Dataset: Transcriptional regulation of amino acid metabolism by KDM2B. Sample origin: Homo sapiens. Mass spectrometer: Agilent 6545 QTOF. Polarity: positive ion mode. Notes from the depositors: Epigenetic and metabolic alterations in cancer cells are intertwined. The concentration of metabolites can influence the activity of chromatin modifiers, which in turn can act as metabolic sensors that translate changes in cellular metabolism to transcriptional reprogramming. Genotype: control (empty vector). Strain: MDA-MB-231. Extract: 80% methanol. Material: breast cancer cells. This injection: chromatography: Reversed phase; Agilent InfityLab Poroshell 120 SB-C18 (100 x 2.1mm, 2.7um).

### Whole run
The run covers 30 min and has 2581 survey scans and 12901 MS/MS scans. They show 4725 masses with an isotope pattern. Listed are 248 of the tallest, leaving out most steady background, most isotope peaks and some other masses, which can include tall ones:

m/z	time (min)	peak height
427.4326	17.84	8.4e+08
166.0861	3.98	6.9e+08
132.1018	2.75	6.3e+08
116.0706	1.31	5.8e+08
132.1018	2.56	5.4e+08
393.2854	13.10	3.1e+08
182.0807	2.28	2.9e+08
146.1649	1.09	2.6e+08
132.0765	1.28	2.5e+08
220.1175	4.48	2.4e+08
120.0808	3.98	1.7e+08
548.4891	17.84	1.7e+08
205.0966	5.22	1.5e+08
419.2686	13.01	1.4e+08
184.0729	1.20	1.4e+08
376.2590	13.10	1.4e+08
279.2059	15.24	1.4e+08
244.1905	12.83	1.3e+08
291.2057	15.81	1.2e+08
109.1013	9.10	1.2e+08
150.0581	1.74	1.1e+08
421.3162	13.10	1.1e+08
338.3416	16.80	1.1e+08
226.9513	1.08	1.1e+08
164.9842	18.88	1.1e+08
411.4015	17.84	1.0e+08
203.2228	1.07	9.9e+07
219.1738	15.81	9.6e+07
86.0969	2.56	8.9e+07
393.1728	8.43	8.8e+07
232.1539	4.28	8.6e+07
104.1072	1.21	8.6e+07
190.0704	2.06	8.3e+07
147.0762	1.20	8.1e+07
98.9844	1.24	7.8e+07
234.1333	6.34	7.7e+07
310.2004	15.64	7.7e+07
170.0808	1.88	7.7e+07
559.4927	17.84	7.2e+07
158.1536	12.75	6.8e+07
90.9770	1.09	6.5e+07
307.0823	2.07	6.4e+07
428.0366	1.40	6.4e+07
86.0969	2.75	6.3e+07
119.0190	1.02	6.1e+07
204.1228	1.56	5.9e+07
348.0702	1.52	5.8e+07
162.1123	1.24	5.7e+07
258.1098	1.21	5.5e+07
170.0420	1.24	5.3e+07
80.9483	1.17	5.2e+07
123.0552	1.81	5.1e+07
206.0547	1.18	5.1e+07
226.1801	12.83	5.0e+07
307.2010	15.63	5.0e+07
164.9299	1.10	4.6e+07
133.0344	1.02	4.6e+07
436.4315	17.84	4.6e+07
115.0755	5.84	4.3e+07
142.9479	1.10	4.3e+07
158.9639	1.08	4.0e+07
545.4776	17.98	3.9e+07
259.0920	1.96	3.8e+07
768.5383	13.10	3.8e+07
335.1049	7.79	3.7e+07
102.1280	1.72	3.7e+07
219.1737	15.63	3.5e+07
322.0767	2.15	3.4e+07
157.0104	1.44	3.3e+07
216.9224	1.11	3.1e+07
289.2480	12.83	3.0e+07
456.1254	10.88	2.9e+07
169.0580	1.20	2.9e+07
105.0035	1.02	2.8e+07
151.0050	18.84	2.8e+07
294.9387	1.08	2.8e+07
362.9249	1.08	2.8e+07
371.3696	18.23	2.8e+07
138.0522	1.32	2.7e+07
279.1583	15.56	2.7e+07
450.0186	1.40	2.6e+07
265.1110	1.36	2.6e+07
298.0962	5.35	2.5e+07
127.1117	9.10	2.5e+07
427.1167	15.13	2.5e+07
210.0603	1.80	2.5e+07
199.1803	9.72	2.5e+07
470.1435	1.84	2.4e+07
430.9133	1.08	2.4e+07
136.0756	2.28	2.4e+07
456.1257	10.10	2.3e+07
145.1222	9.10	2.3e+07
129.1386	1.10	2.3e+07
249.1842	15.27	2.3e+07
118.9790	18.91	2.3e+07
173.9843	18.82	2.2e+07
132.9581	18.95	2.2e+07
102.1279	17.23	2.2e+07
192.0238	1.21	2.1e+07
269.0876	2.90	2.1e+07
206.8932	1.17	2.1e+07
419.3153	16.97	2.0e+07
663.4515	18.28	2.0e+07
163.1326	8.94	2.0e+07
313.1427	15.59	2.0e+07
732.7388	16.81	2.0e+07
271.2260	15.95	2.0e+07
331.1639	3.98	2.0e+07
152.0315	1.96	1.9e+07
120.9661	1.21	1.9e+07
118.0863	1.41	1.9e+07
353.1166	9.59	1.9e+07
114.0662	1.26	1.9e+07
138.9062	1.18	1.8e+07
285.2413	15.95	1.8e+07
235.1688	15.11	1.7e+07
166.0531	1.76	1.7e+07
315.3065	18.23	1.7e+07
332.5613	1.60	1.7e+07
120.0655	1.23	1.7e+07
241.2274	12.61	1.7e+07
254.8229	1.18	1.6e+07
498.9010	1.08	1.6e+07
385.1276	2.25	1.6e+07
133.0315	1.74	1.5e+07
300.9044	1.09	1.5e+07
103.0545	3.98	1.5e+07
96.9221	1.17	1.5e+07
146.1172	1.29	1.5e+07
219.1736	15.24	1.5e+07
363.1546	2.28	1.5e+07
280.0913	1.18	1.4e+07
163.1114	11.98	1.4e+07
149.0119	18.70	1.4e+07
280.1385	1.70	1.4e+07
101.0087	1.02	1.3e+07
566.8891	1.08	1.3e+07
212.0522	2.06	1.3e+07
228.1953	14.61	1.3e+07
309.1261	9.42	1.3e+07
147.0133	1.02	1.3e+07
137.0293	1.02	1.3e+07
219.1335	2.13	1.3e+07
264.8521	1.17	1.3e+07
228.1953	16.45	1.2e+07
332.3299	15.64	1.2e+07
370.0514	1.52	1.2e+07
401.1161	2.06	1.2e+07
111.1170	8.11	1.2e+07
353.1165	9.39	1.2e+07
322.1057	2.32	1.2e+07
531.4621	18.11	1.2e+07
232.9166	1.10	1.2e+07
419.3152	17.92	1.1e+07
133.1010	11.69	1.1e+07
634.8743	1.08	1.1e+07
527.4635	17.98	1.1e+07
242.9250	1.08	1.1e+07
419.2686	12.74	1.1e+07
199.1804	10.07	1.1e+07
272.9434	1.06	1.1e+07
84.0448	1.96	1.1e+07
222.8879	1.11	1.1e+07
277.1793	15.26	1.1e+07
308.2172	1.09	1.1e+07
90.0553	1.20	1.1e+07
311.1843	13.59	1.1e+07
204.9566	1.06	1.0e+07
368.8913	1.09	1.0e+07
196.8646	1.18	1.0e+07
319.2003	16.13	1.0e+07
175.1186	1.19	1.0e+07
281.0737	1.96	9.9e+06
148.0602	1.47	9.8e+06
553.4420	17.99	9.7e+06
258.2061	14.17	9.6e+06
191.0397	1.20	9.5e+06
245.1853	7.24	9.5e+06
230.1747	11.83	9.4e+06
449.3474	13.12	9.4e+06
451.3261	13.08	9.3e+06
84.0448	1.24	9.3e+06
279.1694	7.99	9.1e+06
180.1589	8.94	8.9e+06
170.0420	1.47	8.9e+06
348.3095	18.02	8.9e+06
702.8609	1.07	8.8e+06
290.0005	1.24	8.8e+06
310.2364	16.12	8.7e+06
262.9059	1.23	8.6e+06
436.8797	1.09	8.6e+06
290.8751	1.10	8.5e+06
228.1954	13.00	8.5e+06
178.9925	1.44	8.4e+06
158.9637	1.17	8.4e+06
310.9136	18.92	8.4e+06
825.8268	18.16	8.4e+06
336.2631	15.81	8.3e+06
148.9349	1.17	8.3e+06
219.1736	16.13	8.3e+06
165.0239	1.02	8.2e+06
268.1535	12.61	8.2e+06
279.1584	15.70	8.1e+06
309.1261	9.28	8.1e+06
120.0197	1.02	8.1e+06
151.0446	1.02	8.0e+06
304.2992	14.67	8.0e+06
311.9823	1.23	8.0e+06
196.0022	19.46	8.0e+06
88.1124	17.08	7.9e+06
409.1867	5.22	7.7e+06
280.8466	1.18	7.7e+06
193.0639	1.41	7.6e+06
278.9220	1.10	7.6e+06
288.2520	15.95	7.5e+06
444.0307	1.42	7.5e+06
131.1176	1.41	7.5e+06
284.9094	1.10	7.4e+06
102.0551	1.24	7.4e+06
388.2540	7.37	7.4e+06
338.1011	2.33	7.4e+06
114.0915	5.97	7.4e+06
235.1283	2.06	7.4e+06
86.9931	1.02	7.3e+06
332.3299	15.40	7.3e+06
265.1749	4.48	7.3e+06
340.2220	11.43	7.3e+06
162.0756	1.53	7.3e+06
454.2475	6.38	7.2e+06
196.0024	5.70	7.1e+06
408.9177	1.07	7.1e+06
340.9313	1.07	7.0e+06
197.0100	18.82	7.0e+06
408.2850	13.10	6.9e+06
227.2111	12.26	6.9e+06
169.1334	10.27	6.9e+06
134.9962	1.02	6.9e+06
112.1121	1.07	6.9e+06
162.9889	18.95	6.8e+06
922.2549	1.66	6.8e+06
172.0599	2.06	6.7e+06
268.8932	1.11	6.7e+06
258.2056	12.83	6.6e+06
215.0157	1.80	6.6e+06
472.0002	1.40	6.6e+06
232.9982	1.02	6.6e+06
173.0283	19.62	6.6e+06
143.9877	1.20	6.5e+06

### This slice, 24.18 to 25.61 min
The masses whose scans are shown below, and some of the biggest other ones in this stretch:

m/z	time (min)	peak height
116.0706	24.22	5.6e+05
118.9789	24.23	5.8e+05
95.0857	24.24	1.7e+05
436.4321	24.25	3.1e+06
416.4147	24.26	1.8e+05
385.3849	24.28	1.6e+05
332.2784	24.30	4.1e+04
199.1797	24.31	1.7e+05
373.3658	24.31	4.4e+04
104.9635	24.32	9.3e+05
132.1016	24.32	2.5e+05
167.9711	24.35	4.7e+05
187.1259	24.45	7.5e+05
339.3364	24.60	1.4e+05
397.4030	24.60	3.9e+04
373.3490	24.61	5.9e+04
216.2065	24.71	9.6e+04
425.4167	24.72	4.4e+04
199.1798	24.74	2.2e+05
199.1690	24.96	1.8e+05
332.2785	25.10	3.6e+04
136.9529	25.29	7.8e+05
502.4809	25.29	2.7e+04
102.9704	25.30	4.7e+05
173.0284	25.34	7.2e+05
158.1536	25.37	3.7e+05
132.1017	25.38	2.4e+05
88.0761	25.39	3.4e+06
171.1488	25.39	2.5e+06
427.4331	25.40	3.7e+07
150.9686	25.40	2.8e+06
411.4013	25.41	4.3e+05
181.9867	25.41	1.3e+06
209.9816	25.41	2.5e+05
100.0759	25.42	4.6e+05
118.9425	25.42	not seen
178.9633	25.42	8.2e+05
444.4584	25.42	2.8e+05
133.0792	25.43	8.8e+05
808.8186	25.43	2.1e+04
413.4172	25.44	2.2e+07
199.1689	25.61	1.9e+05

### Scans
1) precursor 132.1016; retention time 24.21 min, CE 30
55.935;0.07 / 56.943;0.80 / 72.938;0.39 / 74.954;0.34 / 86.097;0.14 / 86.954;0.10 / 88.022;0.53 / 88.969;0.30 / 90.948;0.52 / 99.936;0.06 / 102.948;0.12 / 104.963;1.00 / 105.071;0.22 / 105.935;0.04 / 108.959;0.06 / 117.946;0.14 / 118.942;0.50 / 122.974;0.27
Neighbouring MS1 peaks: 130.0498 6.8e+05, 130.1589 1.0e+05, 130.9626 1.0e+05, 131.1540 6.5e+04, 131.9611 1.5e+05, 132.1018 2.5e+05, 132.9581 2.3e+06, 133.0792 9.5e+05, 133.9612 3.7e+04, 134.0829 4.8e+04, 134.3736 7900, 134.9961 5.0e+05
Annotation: Composition C6H14NO2+; not identified further. Much of the strong signal is not assigned to this ion.

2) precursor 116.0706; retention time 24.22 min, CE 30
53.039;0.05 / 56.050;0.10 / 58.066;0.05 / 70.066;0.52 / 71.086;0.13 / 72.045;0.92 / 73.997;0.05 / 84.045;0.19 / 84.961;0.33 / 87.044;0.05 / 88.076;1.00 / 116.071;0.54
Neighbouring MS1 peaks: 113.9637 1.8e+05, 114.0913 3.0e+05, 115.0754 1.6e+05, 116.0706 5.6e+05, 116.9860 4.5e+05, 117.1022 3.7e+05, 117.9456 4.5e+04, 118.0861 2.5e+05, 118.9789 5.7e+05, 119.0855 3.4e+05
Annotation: Likely formula C5H9NO2 ([M+H]+, ion C5H10NO2+).
Annotated peaks: 53.039: C4H5+ loss of CH5NO2 | 56.050: C3H6N+ loss of C2H4O2 | 58.066: C3H8N+ loss of C2H2O2 | 70.066: C4H8N+ loss of CH2O2 | 72.045: C3H6NO+ loss of C2H4O | 84.045: C4H6NO+ loss of CH4O | 87.044: C4H7O2+ loss of CH3N | 88.076: C4H10NO+ loss of CO | 116.071: precursor

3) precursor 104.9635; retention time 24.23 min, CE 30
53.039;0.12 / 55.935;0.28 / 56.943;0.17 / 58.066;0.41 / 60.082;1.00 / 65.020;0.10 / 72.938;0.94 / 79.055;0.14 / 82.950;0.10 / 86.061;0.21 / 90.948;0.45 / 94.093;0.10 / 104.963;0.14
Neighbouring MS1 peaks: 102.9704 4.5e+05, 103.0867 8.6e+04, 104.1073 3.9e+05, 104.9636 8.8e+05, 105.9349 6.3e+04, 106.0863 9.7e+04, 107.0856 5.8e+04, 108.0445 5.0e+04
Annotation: Likely iron adduct ion: FeCH5O2+.

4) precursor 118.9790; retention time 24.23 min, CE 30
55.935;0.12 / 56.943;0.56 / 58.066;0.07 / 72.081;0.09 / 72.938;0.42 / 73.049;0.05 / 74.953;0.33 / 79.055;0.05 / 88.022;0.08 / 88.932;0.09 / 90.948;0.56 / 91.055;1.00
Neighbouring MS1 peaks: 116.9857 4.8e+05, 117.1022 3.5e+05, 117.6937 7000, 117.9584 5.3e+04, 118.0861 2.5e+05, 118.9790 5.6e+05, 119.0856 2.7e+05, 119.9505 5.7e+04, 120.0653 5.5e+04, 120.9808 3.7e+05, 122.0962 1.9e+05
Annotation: Likely inorganic or metal-containing ion.

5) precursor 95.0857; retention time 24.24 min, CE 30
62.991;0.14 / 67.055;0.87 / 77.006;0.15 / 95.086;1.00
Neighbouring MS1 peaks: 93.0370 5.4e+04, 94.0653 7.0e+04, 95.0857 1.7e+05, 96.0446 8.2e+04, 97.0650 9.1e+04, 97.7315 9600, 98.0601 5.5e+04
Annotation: Composition C7H11+; not identified further. This scan alone may not settle the call.
Annotated peaks: 67.055: C5H7+ loss of C2H4 | 95.086: precursor
Possible structures for C7H12O [M+H-H2O]+ (probability): 2E,4Z-Heptadien-1-ol, CCC=CC=CCO 0.12 | not listed 0.88

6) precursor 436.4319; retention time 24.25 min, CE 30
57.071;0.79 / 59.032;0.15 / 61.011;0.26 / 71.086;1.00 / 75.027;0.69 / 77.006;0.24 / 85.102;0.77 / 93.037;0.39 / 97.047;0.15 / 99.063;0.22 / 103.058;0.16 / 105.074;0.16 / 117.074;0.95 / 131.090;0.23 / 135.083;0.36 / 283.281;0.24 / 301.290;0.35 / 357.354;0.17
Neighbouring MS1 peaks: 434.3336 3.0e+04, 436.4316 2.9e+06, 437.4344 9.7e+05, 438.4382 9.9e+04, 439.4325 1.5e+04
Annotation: Fragments with one fitting formula: 85.102 C6H13+, 71.086 C5H11+. No confident formula. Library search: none.

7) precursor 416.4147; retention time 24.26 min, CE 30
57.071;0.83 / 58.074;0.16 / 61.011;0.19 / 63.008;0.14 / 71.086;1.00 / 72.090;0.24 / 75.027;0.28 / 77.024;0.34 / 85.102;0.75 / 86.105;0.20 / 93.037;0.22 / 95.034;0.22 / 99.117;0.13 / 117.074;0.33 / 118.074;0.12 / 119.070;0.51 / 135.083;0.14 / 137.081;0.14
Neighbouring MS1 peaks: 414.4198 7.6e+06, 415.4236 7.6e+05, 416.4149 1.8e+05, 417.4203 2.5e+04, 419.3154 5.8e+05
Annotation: Fragments with one fitting formula: 119.070 C5H11O3+, 99.117 C7H15+, 85.102 C6H13+, 77.024 C2H5O3+, 71.086 C5H11+. No confident formula. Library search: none.

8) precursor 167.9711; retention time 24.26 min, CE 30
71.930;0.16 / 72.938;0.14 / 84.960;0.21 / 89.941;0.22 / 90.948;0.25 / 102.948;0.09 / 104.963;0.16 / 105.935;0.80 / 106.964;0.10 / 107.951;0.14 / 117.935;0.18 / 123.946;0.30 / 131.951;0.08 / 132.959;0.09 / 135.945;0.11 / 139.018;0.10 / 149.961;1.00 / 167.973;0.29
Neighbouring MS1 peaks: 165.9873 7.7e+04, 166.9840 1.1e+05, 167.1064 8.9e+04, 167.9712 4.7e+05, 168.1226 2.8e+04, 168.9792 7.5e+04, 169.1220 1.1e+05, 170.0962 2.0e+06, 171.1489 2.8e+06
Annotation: Likely inorganic or metal-containing ion.

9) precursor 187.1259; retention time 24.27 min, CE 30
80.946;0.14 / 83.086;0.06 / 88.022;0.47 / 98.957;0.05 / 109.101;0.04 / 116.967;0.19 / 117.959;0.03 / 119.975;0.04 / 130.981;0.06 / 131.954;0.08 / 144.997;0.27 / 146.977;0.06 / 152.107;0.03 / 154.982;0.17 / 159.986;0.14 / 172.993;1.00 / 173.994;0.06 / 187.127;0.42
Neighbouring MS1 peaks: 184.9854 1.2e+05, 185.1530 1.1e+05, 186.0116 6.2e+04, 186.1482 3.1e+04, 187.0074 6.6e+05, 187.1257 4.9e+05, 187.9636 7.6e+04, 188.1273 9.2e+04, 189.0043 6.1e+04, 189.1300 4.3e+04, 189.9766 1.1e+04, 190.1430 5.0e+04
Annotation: Likely formula C9H18N2S ([M+H]+, ion C9H19N2S+). Much of the strong signal is not assigned to this ion. The spectrum may be mixed.

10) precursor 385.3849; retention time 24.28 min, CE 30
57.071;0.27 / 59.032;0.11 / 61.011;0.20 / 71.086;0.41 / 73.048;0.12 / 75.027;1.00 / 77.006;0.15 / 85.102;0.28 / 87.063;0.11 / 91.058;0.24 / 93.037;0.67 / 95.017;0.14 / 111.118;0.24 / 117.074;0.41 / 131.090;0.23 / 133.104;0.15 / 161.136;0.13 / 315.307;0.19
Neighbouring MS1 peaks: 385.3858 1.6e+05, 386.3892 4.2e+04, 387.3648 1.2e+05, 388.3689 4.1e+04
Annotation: Fragments with one fitting formula: 111.118 C8H15+, 85.102 C6H13+, 71.086 C5H11+. No confident formula. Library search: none.

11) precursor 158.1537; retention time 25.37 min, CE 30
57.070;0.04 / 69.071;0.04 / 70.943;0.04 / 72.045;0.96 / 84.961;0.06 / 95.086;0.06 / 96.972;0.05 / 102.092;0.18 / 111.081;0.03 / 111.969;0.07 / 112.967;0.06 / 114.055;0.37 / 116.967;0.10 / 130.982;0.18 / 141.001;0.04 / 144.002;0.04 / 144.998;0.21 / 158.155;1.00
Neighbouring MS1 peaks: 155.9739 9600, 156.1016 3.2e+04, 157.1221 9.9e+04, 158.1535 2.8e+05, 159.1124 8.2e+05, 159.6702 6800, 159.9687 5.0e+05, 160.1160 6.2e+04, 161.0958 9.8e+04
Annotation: Likely formula C9H19NO ([M+H]+, ion C9H20NO+).
Annotated peaks: 57.070: C4H9+ loss of C5H11NO | 72.045: C3H6NO+ loss of C6H14 | 95.086: C7H11+ | 102.092: C5H12NO+ loss of C4H8 | 158.155: precursor

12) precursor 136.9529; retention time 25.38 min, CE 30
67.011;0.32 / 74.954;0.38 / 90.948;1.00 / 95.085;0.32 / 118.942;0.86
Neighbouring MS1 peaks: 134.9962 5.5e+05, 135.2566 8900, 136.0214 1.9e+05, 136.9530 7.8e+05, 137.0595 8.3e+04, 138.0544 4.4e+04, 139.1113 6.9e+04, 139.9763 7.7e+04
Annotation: Likely inorganic or metal-containing ion.

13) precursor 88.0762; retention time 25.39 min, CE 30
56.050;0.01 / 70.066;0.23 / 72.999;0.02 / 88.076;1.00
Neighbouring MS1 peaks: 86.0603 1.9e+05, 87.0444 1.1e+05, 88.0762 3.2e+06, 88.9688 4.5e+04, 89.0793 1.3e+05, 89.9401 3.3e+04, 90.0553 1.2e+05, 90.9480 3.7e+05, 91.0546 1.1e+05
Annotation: Composition C4H10NO+; not identified further.
Annotated peaks: 70.066: C4H8N+ loss of H2O | 88.076: precursor
Possible structures (probability): Diethanolamine, OCCNCCO as [M+H-H2O]+ 0.28 | 1,2-dimethylaziridin-2-ol, CN1CC1(C)O as [M+H]+ 0.05 | 2-(1-Aziridinyl)ethanol, OCCN1CC1 as [M+H]+ 0.04 | not listed 0.63

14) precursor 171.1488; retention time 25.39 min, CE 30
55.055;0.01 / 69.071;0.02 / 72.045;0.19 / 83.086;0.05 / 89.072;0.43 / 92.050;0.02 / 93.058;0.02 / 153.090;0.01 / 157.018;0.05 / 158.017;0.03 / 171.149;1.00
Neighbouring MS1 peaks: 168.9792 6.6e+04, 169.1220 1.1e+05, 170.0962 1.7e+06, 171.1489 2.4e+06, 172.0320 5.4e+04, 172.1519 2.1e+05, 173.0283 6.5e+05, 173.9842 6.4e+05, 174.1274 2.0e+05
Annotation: Tentatively 3-Cyclohexyl-1,1-dimethylurea, CN(C)C(=O)NC1CCCCC1 (C9H18N2O, [M+H]+).
Annotated peaks: 69.071: C5H9+ loss of C4H10N2O | 72.045: C3H6NO+ loss of C6H13N | 83.086: C6H11+ loss of C3H8N2O | 89.072: C3H9N2O+ loss of C6H10 | 92.050: C6H6N+ | 171.149: precursor
Possible structures for C9H18N2O [M+H]+ (probability): 3-Cyclohexyl-1,1-dimethylurea, CN(C)C(=O)NC1CCCCC1 0.64 | not listed 0.36

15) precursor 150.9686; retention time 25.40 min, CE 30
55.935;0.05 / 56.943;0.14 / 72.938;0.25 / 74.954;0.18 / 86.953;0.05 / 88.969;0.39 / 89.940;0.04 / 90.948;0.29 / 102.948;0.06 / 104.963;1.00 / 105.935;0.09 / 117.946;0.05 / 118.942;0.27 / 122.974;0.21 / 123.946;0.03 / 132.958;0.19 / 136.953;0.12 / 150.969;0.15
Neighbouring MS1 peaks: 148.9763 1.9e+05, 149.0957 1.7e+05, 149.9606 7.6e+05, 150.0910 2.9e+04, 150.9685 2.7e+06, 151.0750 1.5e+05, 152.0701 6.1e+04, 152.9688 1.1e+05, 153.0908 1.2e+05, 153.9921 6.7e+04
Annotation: Likely inorganic or metal-containing ion.

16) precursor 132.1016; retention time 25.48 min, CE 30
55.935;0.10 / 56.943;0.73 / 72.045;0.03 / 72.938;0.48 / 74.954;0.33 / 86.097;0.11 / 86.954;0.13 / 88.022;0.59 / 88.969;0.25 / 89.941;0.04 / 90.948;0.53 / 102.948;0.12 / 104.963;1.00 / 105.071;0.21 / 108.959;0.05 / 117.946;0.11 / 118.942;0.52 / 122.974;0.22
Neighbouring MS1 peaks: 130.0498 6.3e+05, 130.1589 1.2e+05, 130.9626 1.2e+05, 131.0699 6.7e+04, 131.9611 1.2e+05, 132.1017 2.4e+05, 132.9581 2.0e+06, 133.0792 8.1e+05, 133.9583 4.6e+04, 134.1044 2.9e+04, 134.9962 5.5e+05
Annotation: Composition C6H14NO2+; not identified further. Much of the strong signal is not assigned to this ion.

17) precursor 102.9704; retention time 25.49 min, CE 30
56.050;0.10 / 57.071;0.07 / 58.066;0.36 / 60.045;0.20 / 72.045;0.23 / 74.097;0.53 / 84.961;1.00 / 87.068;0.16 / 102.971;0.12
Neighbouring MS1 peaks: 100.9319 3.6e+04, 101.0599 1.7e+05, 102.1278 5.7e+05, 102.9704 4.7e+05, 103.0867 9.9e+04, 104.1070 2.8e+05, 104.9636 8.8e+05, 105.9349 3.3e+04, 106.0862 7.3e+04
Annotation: Mass differences fit H2O to 84.961. No confident formula. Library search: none.

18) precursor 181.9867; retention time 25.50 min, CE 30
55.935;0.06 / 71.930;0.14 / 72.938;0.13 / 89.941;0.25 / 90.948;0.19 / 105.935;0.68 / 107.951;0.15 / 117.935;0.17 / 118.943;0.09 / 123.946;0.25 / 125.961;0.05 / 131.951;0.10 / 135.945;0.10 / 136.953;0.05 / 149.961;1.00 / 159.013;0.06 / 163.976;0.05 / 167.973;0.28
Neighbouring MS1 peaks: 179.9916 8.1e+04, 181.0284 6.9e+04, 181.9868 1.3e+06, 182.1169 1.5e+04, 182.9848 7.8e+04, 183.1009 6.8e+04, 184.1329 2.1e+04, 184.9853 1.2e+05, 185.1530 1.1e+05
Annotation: Likely inorganic or metal-containing ion.

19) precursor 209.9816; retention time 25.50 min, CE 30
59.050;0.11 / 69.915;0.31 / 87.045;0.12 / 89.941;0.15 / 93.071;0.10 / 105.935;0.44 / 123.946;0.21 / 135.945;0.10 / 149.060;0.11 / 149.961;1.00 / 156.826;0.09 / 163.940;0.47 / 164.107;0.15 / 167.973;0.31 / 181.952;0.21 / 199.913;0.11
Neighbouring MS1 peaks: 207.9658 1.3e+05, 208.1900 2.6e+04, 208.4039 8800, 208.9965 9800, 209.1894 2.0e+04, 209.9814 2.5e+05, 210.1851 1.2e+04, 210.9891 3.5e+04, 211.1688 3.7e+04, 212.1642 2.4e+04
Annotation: Likely inorganic or metal-containing ion.

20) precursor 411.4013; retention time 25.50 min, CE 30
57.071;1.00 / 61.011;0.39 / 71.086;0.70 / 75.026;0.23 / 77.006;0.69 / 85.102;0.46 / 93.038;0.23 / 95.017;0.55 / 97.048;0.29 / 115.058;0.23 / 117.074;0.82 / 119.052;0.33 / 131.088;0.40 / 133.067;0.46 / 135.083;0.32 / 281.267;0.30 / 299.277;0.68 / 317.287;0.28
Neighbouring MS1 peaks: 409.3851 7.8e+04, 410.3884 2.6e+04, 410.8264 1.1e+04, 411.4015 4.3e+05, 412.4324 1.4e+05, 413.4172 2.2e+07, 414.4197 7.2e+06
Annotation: Fragments with one fitting formula: 85.102 C6H13+, 71.086 C5H11+. No confident formula. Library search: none.

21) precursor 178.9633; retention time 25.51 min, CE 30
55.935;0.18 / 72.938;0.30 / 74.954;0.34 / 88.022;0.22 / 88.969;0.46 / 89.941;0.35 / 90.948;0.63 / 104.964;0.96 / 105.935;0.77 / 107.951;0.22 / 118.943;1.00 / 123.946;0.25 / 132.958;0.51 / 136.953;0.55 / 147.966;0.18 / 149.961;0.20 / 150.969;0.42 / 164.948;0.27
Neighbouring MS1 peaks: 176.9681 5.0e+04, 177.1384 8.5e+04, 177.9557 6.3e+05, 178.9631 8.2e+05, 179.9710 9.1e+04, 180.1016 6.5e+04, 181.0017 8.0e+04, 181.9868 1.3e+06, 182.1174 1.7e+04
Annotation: Likely inorganic or metal-containing ion.

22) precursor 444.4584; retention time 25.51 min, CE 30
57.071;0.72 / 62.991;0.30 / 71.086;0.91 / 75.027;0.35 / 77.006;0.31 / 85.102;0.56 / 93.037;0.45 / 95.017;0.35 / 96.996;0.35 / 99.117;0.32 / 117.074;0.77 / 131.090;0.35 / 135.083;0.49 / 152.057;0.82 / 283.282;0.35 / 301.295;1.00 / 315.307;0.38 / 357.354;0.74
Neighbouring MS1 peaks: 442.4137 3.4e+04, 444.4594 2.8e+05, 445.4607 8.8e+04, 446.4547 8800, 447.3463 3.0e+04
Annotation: Fragments with one fitting formula: 99.117 C7H15+, 85.102 C6H13+. No confident formula. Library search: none.

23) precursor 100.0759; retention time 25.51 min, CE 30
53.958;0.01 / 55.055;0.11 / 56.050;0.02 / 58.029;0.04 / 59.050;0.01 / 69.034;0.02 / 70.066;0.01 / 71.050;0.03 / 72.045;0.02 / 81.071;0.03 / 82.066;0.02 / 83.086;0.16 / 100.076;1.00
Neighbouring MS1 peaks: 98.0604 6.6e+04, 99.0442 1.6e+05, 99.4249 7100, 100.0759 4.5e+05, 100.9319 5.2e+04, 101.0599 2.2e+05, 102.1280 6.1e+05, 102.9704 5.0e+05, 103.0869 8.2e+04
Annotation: Best ion formula, uncertain: C5H10NO+.
Annotated peaks: 55.055: C4H7+ loss of CH3NO | 56.050: C3H6N+ loss of C2H4O | 58.029: C2H4NO+ loss of C3H6 | 59.050: C3H7O+ loss of C2H3N | 69.034: C4H5O+ loss of CH5N | 70.066: C4H8N+ loss of CH2O | 71.050: C4H7O+ loss of CH3N | 72.045: C3H6NO+ loss of C2H4 | 82.066: C5H8N+ loss of H2O | 100.076: precursor

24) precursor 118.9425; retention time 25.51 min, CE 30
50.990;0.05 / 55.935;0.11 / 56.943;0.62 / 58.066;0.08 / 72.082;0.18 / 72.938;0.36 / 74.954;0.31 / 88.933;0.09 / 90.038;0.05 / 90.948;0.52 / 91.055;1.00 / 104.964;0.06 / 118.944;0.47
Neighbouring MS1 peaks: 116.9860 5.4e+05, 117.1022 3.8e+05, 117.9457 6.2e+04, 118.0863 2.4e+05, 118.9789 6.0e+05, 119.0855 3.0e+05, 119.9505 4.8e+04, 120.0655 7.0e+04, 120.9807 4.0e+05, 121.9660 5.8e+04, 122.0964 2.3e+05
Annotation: Likely iron adduct ion: FeCH3O3+.

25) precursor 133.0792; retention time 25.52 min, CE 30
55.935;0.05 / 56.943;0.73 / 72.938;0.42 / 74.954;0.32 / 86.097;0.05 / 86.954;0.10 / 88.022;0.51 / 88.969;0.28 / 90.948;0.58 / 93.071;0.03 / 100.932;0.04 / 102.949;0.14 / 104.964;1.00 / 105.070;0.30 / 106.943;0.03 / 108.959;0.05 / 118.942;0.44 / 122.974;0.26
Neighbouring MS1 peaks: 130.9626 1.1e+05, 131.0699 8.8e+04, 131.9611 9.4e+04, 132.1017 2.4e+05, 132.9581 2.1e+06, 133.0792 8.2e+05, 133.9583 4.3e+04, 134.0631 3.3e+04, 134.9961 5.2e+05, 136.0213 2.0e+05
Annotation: Best ion formula, uncertain: C5H13N2S+. Much of the strong signal is not assigned to this ion. The spectrum may be mixed.

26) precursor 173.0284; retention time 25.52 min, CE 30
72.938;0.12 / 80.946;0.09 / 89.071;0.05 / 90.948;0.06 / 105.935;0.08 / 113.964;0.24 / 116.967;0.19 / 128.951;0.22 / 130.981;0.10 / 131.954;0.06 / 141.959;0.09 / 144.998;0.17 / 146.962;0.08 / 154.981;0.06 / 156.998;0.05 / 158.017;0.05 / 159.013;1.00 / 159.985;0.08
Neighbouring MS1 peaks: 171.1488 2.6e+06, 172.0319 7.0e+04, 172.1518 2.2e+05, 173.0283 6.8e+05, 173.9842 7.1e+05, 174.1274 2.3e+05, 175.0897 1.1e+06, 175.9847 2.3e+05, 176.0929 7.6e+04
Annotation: Likely inorganic or metal-containing ion.

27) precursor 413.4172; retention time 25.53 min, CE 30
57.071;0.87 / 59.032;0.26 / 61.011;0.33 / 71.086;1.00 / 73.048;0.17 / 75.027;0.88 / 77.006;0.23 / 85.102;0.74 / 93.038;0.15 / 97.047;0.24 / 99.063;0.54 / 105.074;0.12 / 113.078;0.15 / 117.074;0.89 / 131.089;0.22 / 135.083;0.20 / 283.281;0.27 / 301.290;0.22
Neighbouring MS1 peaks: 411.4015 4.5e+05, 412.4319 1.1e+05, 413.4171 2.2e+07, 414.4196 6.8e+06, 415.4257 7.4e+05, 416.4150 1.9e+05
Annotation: Fragments with one fitting formula: 85.102 C6H13+, 71.086 C5H11+. No confident formula. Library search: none.

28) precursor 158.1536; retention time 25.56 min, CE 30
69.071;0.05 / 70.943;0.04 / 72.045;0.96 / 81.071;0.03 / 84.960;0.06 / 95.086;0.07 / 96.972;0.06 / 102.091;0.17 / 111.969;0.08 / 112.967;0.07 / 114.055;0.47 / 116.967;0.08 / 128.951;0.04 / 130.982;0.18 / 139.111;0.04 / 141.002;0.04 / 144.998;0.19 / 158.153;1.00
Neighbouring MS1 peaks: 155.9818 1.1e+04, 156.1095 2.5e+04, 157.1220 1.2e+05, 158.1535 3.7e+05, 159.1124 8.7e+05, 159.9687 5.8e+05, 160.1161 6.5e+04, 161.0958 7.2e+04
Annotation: Likely formula C9H19NO ([M+H]+, ion C9H20NO+).
Annotated peaks: 69.071: C5H9+ loss of C4H11NO | 72.045: C3H6NO+ loss of C6H14 | 95.086: C7H11+ | 102.091: C5H12NO+ loss of C4H8 | 158.153: precursor

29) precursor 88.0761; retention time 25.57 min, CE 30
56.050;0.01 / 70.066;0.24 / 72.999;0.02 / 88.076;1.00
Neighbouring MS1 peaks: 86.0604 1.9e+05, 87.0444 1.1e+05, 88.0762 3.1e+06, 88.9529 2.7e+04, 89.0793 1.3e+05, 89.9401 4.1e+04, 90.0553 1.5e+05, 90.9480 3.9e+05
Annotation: Composition C4H10NO+; not identified further.
Annotated peaks: 56.050: C3H6N+ loss of CH4O | 70.066: C4H8N+ loss of H2O | 88.076: precursor
Possible structures (probability): Diethanolamine, OCCNCCO as [M+H-H2O]+ 0.28 | 1,2-dimethylaziridin-2-ol, CN1CC1(C)O as [M+H]+ 0.05 | 2-(1-Aziridinyl)ethanol, OCCN1CC1 as [M+H]+ 0.04 | not listed 0.63

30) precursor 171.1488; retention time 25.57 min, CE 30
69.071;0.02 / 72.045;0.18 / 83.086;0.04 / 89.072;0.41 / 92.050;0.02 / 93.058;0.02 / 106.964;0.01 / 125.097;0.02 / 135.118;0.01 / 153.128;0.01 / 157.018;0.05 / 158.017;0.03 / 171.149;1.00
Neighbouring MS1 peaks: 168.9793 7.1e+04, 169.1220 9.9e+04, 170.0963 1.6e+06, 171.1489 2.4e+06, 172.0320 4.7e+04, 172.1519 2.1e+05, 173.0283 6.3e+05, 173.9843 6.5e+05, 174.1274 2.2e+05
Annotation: Tentatively 3-Cyclohexyl-1,1-dimethylurea, CN(C)C(=O)NC1CCCCC1 (C9H18N2O, [M+H]+).
Annotated peaks: 72.045: C3H6NO+ loss of C6H13N | 83.086: C6H11+ loss of C3H8N2O | 89.072: C3H9N2O+ loss of C6H10 | 92.050: C6H6N+ | 171.149: precursor
Possible structures for C9H18N2O [M+H]+ (probability): 3-Cyclohexyl-1,1-dimethylurea, CN(C)C(=O)NC1CCCCC1 0.64 | not listed 0.36

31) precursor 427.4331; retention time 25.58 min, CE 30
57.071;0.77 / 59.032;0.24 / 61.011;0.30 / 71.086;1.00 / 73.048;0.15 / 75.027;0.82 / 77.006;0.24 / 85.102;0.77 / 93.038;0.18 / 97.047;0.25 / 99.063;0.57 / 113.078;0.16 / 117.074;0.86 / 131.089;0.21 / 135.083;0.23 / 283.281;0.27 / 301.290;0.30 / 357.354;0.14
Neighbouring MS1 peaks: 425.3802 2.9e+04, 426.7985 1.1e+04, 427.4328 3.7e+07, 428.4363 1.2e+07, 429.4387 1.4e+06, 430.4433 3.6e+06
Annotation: Fragments with one fitting formula: 85.102 C6H13+, 71.086 C5H11+. No confident formula. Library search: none.

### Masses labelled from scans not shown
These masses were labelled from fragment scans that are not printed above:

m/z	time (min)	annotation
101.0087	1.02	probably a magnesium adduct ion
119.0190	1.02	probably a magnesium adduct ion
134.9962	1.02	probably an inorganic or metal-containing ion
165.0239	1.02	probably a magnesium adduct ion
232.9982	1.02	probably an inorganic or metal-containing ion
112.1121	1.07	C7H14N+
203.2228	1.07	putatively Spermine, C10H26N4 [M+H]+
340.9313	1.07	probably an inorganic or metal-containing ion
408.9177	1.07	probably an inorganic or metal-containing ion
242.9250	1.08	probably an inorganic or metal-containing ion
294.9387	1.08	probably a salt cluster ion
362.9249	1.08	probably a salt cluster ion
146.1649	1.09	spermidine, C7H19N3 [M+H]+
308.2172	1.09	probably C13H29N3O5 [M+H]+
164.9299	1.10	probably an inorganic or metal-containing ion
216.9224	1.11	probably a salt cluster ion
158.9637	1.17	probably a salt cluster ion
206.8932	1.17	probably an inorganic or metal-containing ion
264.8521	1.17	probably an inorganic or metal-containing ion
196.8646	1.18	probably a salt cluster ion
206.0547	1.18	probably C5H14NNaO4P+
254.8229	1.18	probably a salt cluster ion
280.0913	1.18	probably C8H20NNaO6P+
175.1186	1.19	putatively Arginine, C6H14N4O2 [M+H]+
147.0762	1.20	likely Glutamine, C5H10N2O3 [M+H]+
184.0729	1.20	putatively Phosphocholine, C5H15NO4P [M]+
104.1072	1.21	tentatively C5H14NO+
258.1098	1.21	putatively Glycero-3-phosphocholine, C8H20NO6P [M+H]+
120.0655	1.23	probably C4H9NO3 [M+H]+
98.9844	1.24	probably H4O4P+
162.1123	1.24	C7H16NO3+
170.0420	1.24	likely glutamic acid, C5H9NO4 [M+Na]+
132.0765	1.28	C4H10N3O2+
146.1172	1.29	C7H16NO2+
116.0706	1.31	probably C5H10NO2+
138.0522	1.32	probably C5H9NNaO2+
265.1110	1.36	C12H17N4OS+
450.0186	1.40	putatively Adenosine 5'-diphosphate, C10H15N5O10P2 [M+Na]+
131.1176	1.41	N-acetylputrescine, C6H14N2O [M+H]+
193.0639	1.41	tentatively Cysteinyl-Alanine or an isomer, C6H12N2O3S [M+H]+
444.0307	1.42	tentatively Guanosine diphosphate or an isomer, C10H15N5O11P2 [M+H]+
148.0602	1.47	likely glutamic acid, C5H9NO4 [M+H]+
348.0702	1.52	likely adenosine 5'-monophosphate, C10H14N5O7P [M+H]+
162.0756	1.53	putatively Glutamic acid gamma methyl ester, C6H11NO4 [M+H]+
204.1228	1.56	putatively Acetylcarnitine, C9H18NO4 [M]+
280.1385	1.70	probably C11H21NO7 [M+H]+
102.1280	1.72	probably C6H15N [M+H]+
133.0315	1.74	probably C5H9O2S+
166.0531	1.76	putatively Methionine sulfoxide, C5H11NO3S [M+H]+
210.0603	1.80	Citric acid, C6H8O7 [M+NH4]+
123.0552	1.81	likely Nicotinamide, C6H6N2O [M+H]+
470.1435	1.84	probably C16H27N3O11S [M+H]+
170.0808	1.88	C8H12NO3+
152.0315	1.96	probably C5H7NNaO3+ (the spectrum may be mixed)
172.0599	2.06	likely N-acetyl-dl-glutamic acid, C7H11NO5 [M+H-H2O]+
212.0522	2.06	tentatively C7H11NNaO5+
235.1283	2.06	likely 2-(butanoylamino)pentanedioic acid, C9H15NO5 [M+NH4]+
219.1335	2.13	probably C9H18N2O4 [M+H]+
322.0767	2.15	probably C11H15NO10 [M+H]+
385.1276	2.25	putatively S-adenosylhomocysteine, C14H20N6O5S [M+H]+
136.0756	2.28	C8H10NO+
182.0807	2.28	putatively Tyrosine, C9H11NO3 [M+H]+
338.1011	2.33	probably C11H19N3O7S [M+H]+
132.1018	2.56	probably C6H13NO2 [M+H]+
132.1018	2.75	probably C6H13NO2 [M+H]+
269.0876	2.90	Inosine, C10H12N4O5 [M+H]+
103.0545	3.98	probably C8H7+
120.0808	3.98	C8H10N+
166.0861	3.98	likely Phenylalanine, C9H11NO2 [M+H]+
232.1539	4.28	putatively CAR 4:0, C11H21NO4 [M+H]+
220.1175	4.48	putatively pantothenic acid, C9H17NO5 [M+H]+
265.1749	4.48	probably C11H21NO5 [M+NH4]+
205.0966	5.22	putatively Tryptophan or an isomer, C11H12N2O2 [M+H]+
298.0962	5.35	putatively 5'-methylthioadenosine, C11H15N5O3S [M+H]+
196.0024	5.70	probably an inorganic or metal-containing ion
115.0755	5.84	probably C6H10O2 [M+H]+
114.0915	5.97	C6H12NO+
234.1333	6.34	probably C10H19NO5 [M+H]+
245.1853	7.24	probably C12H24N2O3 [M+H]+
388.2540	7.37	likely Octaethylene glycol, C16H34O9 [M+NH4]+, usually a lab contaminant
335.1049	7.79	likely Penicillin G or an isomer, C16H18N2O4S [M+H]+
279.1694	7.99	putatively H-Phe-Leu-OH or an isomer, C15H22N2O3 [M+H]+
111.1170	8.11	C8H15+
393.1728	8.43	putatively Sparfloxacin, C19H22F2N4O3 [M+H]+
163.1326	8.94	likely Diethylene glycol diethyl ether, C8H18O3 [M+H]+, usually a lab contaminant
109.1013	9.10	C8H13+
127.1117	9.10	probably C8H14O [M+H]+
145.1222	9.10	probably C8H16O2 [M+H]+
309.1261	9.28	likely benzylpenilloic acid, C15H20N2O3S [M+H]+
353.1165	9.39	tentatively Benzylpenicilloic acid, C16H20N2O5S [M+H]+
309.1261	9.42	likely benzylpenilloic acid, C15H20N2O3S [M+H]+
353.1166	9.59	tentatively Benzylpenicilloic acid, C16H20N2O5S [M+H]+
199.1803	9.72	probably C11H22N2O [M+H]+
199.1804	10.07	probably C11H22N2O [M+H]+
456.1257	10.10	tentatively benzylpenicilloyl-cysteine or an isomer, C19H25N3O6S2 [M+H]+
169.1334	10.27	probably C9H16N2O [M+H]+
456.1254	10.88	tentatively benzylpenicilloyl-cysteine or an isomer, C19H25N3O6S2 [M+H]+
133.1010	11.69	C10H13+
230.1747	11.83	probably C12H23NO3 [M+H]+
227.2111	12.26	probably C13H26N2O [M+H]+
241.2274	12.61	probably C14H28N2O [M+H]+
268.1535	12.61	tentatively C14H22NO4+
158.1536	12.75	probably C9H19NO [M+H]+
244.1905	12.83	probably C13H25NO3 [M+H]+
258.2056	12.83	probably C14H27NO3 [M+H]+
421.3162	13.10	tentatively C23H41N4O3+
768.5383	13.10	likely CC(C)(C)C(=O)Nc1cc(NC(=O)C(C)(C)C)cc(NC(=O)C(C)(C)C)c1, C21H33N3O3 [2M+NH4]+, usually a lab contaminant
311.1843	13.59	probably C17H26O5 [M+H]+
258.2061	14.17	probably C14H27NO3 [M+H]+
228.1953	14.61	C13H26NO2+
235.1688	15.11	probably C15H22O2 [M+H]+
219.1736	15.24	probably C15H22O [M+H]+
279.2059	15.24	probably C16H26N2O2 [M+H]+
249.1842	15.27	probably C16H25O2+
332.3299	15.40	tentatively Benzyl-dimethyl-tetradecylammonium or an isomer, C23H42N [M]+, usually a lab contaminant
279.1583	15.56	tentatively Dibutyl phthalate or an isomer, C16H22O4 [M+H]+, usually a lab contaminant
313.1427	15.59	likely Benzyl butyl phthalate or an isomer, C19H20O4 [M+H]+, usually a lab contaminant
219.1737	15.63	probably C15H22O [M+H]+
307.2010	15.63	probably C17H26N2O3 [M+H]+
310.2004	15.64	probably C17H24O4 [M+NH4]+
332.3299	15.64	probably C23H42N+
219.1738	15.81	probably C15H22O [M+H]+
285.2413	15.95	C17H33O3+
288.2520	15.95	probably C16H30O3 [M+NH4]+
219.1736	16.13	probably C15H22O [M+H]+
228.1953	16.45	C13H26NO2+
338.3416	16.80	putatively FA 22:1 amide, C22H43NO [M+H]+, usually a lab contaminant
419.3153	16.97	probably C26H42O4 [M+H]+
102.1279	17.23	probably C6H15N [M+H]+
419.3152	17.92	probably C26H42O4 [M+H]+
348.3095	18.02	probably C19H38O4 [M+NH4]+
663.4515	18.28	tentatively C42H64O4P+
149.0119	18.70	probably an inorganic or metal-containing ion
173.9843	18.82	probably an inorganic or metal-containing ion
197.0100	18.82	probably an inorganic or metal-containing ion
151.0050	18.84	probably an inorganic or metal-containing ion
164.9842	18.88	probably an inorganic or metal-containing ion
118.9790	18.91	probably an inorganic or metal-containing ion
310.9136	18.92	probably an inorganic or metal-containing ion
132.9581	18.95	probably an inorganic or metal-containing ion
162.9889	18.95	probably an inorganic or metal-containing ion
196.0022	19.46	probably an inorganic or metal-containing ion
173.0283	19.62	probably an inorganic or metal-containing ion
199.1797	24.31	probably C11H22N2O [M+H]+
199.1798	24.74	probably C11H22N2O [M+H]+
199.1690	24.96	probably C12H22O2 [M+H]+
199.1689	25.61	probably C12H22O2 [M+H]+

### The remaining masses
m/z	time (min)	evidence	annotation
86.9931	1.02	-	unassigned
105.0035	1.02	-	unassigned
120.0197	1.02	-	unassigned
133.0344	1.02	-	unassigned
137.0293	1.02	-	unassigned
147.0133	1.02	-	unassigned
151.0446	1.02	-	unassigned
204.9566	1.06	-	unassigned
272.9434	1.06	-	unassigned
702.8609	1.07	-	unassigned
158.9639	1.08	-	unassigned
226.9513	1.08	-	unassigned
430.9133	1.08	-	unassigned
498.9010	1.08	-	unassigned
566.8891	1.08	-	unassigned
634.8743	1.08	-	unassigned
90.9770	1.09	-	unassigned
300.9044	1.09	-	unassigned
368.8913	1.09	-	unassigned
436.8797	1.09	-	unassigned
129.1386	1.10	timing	probably [M+H-NH3]+ of the molecule that gives 146.1649 (spermidine)
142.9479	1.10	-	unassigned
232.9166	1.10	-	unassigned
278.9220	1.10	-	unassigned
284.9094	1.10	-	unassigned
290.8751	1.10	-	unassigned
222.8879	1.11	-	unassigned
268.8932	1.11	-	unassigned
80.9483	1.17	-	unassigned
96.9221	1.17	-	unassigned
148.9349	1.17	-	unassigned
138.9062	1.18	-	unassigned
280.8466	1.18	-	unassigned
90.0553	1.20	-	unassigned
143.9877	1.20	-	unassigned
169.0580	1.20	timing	probably [M+Na]+ of the molecule that gives 147.0762 (likely Glutamine)
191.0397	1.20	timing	probably [M+2Na-H]+ of the molecule that gives 147.0762 (likely Glutamine)
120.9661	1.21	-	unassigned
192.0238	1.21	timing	probably [M+2Na-H]+ of the molecule that gives 170.0420 (likely glutamic acid)
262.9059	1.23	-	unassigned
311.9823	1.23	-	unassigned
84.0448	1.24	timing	probably [M+H-2H2O]+ of the molecule that gives 120.0655 (C4H9NO3)
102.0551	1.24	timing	probably [M+H-H2O]+ of the molecule that gives 120.0655 (C4H9NO3)
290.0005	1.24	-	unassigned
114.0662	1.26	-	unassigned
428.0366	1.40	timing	probably [M+H]+ of the molecule that gives 450.0186 (putatively Adenosine 5'-diphosphate)
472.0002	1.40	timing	probably [M+2Na-H]+ of the molecule that gives 450.0186 (putatively Adenosine 5'-diphosphate)
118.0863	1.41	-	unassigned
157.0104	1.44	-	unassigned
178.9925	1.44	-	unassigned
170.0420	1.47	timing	probably [M+Na]+ of the molecule that gives 148.0602 (likely glutamic acid)
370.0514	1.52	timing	probably [M+Na]+ of the molecule that gives 348.0702 (likely adenosine 5'-monophosphate)
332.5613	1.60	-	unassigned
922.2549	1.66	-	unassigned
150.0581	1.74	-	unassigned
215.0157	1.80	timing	probably [M+Na]+ of the molecule that gives 210.0603 (Citric acid)
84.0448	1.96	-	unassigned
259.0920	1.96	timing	probably [2M+H]+ of the molecule that gives 152.0315 (C5H7NO3)
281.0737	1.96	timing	probably [2M+Na]+ of the molecule that gives 152.0315 (C5H7NO3)
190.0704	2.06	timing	probably [M+H]+ of the molecule that gives 172.0599 (likely N-acetyl-dl-glutamic acid)
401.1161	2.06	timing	probably [2M+Na]+ of the molecule that gives 172.0599 (likely N-acetyl-dl-glutamic acid)
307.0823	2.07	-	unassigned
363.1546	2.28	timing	probably [2M+H]+ of the molecule that gives 182.0807 (putatively Tyrosine)
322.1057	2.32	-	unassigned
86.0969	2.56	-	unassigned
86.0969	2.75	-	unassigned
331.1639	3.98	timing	probably [2M+H]+ of the molecule that gives 166.0861 (likely Phenylalanine)
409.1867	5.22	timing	probably [2M+H]+ of the molecule that gives 205.0966 (putatively Tryptophan or an isomer)
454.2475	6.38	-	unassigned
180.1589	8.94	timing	probably [M+NH4]+ of the molecule that gives 163.1326 (likely Diethylene glycol diethyl ether), usually a lab contaminant
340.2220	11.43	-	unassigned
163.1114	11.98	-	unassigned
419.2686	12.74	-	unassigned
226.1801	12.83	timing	probably [M+H-H2O]+ of the molecule that gives 244.1905 (C13H25NO3)
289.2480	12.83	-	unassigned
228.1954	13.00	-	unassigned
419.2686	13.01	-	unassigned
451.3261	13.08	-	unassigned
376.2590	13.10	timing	probably [M+H]+ of the molecule that gives 768.5383 (C21H33N3O3), usually a lab contaminant
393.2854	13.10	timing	probably [M+NH4]+ of the molecule that gives 768.5383 (C21H33N3O3), usually a lab contaminant
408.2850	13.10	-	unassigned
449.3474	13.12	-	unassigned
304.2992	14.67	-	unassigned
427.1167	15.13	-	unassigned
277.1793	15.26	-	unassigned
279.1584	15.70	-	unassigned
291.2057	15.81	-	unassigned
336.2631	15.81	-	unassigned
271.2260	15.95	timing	probably [M+H]+ of the molecule that gives 288.2520 (C16H30O3)
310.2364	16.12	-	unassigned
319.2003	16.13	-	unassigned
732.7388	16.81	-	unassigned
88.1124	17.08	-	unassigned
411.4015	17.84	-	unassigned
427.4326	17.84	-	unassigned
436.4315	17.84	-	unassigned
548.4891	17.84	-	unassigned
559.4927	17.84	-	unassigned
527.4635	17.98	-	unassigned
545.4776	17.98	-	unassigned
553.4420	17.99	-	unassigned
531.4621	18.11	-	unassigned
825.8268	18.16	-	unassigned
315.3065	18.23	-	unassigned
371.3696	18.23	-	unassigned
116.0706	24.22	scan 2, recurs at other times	probably C5H9NO2 [M+H]+ (perhaps background, or a peak's tail)
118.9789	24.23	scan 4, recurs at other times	probably an inorganic or metal-containing ion (perhaps background, or a peak's tail)
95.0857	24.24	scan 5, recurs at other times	probably C7H11+ (perhaps background, or a peak's tail)
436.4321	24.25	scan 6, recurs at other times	unassigned (perhaps background, or a peak's tail)
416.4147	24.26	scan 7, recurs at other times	unassigned (perhaps background, or a peak's tail)
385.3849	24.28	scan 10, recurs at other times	unassigned (perhaps background, or a peak's tail)
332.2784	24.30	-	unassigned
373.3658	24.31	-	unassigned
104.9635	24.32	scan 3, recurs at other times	probably an iron adduct ion (perhaps background, or a peak's tail)
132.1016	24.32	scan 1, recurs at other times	probably C6H14NO2+ (the spectrum may be mixed) (perhaps background, or a peak's tail)
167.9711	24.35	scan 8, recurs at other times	probably an inorganic or metal-containing ion (perhaps background, or a peak's tail)
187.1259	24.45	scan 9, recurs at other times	probably C9H18N2S [M+H]+ (the spectrum may be mixed) (perhaps background, or a peak's tail)
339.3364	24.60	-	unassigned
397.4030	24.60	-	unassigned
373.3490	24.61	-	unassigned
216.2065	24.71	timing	probably [M+NH4]+ of the molecule that gives 199.1798 (C11H22N2O)
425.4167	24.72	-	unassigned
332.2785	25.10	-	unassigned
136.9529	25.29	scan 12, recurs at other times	probably an inorganic or metal-containing ion (perhaps background, or a peak's tail)
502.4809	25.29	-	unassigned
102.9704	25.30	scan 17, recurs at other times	unassigned (perhaps background, or a peak's tail)
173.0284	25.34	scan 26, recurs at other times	probably an inorganic or metal-containing ion (perhaps background, or a peak's tail)
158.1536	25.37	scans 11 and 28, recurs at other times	probably C9H19NO [M+H]+ (perhaps background, or a peak's tail)
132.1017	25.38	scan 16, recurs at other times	probably C6H14NO2+ (the spectrum may be mixed) (perhaps background, or a peak's tail)
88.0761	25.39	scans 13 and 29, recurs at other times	C4H10NO+ (perhaps background, or a peak's tail)
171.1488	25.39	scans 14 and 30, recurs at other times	tentatively 3-Cyclohexyl-1,1-dimethylurea, C9H18N2O [M+H]+ (perhaps background, or a peak's tail)
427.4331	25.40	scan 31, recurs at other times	unassigned (perhaps background, or a peak's tail)
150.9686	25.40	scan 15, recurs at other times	probably an inorganic or metal-containing ion (perhaps background, or a peak's tail)
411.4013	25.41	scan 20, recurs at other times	unassigned (perhaps background, or a peak's tail)
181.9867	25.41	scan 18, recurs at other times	probably an inorganic or metal-containing ion (perhaps background, or a peak's tail)
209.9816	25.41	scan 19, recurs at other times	probably an inorganic or metal-containing ion (perhaps background, or a peak's tail)
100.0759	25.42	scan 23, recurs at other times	tentatively C5H10NO+ (perhaps background, or a peak's tail)
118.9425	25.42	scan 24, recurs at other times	probably an iron adduct ion (not in the survey scan, so doubtful) (perhaps background, or a peak's tail)
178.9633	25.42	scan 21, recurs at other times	probably an inorganic or metal-containing ion (perhaps background, or a peak's tail)
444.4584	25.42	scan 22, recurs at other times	unassigned (perhaps background, or a peak's tail)
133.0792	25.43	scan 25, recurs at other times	tentatively C5H13N2S+ (the spectrum may be mixed) (perhaps background, or a peak's tail)
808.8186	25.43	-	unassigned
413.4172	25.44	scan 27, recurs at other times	unassigned (perhaps background, or a peak's tail)

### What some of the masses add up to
- At 1.09 min, 2 masses probably come from one molecule, spermidine (C7H19N3): 146.1649 [M+H]+ and 129.1386 [M+H-NH3]+.
- At 1.20 min, 3 masses probably come from one molecule, likely Glutamine (C5H10N2O3): 147.0762 [M+H]+, 169.0580 [M+Na]+ and 191.0397 [M+2Na-H]+.
- At 1.23 min, 3 masses probably come from one molecule, C4H9NO3: 120.0655 [M+H]+, 102.0551 [M+H-H2O]+ and 84.0448 [M+H-2H2O]+.
- At 1.24 min, 2 masses probably come from one molecule, likely glutamic acid (C5H9NO4): 170.0420 [M+Na]+ and 192.0238 [M+2Na-H]+.
- At 1.40 min, 3 masses probably come from one molecule, putatively Adenosine 5'-diphosphate (C10H15N5O10P2): 450.0186 [M+Na]+, 428.0366 [M+H]+ and 472.0002 [M+2Na-H]+.
- At 1.47 min, 2 masses probably come from one molecule, likely glutamic acid (C5H9NO4): 148.0602 [M+H]+ and 170.0420 [M+Na]+.
- At 1.52 min, 2 masses probably come from one molecule, likely adenosine 5'-monophosphate (C10H14N5O7P): 348.0702 [M+H]+ and 370.0514 [M+Na]+.
- At 1.80 min, 2 masses probably come from one molecule, Citric acid (C6H8O7): 210.0603 [M+NH4]+ and 215.0157 [M+Na]+.
- At 1.96 min, 3 masses probably come from one molecule, C5H7NO3: 152.0315 [M+Na]+, 259.0920 [2M+H]+ and 281.0737 [2M+Na]+.
- At 2.06 min, 3 masses probably come from one molecule, likely N-acetyl-dl-glutamic acid (C7H11NO5): 172.0599 [M+H-H2O]+, 190.0704 [M+H]+ and 401.1161 [2M+Na]+.
- At 2.28 min, 2 masses probably come from one molecule, putatively Tyrosine (C9H11NO3): 182.0807 [M+H]+ and 363.1546 [2M+H]+.
- At 3.98 min, 2 masses probably come from one molecule, likely Phenylalanine (C9H11NO2): 166.0861 [M+H]+ and 331.1639 [2M+H]+.
- At 5.22 min, 2 masses probably come from one molecule, putatively Tryptophan or an isomer (C11H12N2O2): 205.0966 [M+H]+ and 409.1867 [2M+H]+.
- At 8.94 min, 2 masses probably come from one molecule, likely Diethylene glycol diethyl ether (C8H18O3), usually a lab contaminant: 163.1326 [M+H]+ and 180.1589 [M+NH4]+.
- At 12.83 min, 2 masses probably come from one molecule, C13H25NO3: 244.1905 [M+H]+ and 226.1801 [M+H-H2O]+.
- At 13.10 min, 3 masses probably come from one molecule, likely CC(C)(C)C(=O)Nc1cc(NC(=O)C(C)(C)C)cc(NC(=O)C(C)(C)C)c1 (C21H33N3O3), usually a lab contaminant: 768.5383 [2M+NH4]+, 376.2590 [M+H]+ and 393.2854 [M+NH4]+.
- At 15.95 min, 2 masses probably come from one molecule, C16H30O3: 288.2520 [M+NH4]+ and 271.2260 [M+H]+.
- At 24.74 min, 2 masses probably come from one molecule, C11H22N2O: 199.1798 [M+H]+ and 216.2065 [M+NH4]+.